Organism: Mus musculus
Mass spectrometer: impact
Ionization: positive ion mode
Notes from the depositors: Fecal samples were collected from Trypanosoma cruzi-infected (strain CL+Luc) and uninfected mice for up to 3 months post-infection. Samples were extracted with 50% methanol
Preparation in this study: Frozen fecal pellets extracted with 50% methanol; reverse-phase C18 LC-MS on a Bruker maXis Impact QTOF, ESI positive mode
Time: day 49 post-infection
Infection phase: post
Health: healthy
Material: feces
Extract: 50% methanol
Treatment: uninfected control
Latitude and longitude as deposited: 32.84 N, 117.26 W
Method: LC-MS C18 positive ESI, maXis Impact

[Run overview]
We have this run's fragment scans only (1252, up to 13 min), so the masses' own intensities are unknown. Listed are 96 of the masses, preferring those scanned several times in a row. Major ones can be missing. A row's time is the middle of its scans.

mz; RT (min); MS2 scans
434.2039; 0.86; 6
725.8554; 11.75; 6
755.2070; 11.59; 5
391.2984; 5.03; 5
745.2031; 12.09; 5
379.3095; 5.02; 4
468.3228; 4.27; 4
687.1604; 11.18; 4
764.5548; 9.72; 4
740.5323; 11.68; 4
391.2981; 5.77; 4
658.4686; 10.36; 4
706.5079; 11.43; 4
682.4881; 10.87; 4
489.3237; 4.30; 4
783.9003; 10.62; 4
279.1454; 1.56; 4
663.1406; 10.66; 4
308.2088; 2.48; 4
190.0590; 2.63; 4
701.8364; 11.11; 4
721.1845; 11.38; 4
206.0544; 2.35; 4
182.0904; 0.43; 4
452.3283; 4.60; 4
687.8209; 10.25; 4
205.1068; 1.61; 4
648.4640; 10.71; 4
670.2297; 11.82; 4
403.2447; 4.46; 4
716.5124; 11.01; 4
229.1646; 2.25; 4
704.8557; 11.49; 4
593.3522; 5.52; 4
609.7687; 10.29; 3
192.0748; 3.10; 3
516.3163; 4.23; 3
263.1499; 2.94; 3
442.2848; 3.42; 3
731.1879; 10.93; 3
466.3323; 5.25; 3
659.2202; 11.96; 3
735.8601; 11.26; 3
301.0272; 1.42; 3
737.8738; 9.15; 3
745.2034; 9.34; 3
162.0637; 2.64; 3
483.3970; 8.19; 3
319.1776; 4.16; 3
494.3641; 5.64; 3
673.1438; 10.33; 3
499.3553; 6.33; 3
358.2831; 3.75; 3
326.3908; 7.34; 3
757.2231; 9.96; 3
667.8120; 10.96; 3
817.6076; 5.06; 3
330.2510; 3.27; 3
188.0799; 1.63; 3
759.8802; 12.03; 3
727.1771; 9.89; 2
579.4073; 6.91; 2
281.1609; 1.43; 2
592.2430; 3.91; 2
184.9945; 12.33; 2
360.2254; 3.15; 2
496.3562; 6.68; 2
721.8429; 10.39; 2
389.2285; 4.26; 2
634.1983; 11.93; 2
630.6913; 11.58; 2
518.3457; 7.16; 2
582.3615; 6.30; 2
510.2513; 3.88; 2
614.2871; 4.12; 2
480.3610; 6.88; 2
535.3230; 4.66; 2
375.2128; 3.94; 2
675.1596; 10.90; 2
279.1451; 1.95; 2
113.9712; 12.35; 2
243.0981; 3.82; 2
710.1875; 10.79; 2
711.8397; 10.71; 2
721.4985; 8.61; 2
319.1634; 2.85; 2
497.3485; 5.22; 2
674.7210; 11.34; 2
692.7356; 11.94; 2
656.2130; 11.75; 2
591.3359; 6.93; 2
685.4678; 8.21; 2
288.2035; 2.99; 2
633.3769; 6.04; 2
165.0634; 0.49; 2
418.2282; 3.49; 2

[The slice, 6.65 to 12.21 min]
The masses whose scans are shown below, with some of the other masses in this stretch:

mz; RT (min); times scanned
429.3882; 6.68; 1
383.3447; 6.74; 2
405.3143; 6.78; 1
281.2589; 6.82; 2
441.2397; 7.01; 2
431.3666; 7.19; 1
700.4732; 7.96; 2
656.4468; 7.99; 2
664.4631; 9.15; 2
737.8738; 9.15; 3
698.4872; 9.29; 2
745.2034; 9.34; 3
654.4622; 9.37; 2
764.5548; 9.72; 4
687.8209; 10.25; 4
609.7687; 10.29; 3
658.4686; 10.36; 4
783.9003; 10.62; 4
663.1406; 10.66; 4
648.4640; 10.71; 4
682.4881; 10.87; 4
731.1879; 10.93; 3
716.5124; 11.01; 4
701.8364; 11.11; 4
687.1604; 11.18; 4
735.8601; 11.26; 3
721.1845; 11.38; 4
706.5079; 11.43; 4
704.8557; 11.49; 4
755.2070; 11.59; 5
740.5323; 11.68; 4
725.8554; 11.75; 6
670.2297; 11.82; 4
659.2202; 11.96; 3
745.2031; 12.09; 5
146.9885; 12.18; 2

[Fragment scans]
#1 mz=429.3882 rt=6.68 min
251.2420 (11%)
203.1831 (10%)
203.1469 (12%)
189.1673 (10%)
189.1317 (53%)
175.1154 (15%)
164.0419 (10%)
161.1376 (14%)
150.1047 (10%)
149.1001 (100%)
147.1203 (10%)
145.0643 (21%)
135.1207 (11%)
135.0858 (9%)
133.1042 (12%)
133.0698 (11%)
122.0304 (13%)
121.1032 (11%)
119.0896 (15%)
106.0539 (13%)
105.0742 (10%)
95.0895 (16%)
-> Fragments with one fitting formula: 121.1032 C9H13+. Ranked ion formulas (unconfirmed): C25H53N2OS+, score 0.30.

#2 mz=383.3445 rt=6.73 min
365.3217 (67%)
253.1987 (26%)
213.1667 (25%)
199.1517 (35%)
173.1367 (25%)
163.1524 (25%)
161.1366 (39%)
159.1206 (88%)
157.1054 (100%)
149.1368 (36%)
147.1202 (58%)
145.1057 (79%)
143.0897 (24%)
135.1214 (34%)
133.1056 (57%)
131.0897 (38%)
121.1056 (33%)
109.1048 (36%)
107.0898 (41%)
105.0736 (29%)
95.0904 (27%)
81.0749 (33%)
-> Ion formula probably C26H43N2+. The call may need more than this one scan. Much of the strong signal is not assigned to this ion.

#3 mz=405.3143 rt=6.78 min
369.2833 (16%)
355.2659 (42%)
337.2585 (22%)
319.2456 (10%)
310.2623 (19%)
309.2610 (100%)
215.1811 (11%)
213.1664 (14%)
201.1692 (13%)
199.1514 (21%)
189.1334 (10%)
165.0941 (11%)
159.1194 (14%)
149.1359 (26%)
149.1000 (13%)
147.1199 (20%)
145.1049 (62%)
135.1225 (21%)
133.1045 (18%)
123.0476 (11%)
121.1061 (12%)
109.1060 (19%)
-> Ion formula probably C27H42NaO+. Another ion of the same compound would help confirm this. Much of the strong signal is not assigned to this ion.

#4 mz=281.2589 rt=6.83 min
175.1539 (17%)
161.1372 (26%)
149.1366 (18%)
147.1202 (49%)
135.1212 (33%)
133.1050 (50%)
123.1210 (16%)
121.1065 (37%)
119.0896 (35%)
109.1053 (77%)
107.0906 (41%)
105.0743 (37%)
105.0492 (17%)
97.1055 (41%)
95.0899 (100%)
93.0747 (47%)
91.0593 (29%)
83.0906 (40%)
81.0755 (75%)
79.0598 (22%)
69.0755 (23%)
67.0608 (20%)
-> Unassigned.

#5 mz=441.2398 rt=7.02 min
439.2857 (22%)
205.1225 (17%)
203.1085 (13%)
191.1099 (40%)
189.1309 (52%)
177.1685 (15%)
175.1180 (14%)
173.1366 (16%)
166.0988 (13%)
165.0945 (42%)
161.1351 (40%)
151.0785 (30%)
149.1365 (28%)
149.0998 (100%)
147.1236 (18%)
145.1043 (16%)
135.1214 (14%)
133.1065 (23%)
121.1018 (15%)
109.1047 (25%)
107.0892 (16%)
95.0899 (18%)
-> Ion formula probably C20H33N4O7+. The call may need more than this one scan.

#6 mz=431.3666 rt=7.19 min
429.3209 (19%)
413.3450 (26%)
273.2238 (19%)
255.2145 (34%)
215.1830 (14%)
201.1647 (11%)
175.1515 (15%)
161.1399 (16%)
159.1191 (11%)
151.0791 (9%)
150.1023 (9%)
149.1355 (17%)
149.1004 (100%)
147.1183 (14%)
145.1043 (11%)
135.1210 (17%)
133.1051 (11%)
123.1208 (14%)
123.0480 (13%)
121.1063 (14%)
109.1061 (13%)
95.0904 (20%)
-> Fragments with one fitting formula: 161.1399 C6H17N4O+, 147.1183 C11H15+.

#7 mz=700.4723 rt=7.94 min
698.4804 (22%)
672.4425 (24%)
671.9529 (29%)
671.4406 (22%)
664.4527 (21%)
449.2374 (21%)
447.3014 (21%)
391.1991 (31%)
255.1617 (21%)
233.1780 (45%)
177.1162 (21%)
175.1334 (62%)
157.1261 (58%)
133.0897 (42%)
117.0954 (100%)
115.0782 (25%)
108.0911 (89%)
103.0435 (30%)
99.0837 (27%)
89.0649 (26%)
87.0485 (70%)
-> Precursor loses C2H4 to 672.4425, 2 H2O to 664.4527.

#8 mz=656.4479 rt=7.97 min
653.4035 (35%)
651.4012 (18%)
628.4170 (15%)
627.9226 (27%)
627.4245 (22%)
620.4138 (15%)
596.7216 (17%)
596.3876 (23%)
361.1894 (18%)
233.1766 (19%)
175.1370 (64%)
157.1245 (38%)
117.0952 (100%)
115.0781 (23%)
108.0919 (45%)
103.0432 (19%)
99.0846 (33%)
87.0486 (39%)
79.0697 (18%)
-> Precursor loses C2H4 to 628.4170. Fragments with one fitting formula: 157.1245 C9H17O2+.

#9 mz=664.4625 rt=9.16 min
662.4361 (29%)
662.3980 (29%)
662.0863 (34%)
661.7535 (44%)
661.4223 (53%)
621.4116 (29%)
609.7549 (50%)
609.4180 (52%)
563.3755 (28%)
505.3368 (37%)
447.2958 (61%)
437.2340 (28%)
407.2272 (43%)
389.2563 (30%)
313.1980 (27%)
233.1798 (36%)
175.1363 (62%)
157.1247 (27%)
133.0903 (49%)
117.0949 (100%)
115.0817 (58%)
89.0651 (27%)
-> Fragments with one fitting formula: 157.1247 C9H17O2+.

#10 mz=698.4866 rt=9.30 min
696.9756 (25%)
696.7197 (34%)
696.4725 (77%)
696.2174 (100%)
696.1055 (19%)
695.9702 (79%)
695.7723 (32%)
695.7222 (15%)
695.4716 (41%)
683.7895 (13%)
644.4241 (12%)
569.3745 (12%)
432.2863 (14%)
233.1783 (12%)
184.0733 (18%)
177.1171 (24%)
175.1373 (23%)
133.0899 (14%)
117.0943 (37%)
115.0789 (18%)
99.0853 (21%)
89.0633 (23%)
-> Ion formula probably C38H68NO10+.

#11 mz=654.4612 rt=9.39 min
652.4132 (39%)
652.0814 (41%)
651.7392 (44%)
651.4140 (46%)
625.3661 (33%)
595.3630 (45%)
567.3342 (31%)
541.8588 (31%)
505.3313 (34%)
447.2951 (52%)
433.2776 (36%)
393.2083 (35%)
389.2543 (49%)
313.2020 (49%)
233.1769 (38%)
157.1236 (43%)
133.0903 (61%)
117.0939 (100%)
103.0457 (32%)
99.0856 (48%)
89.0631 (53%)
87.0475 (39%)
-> Ion formula probably C36H64NO9+.

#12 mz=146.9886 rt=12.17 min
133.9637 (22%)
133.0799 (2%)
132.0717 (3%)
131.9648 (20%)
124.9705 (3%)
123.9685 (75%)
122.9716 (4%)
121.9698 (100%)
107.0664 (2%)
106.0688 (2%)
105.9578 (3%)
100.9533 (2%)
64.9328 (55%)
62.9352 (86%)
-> Reads as inorganic or metal-containing ion.

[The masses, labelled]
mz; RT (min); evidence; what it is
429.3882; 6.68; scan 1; unknown
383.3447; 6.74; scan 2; tentatively C26H43N2+ (the spectrum may be mixed)
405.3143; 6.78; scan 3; tentatively C27H42NaO+ (the spectrum may be mixed)
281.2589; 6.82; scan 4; unknown
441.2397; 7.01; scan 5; tentatively C20H33N4O7+
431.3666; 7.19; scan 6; unknown
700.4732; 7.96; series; likely an ethoxylated polymer, one of a series 44.026 Da apart in neutral mass
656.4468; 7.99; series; likely an ethoxylated polymer, one of a series 44.026 Da apart in neutral mass
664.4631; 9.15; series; likely an ethoxylated polymer, one of a series 44.026 Da apart in neutral mass
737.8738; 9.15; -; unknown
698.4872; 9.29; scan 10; tentatively C38H68NO10+, in a PEG-type series, so probably a contaminant
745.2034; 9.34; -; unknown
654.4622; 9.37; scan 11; tentatively C36H64NO9+, in a PEG-type series, so probably a contaminant
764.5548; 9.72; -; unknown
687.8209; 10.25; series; likely an ethoxylated polymer, one of a series 44.026 Da apart in neutral mass
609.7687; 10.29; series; likely an ethoxylated polymer, one of a series 44.026 Da apart in neutral mass
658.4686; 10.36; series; likely an ethoxylated polymer, one of a series 44.026 Da apart in neutral mass
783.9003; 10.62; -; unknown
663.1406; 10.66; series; likely an ethoxylated polymer, one of a series 44.026 Da apart in neutral mass
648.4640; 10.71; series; likely an ethoxylated polymer, one of a series 44.026 Da apart in neutral mass
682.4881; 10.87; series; likely an ethoxylated polymer, one of a series 44.026 Da apart in neutral mass
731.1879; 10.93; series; likely an ethoxylated polymer, one of a series 44.026 Da apart in neutral mass
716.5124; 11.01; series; likely an ethoxylated polymer, one of a series 44.026 Da apart in neutral mass
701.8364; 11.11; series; likely an ethoxylated polymer, one of a series 44.026 Da apart in neutral mass
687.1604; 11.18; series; likely an ethoxylated polymer, one of a series 44.026 Da apart in neutral mass
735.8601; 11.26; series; likely an ethoxylated polymer, one of a series 44.026 Da apart in neutral mass
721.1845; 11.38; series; likely an ethoxylated polymer, one of a series 44.026 Da apart in neutral mass
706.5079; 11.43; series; likely an ethoxylated polymer, one of a series 44.026 Da apart in neutral mass
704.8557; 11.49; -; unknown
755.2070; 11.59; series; likely an ethoxylated polymer, one of a series 44.026 Da apart in neutral mass
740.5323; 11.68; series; likely an ethoxylated polymer, one of a series 44.026 Da apart in neutral mass
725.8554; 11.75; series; likely an ethoxylated polymer, one of a series 44.026 Da apart in neutral mass
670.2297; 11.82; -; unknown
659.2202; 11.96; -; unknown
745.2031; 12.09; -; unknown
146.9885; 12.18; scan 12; probably an inorganic or metal-containing ion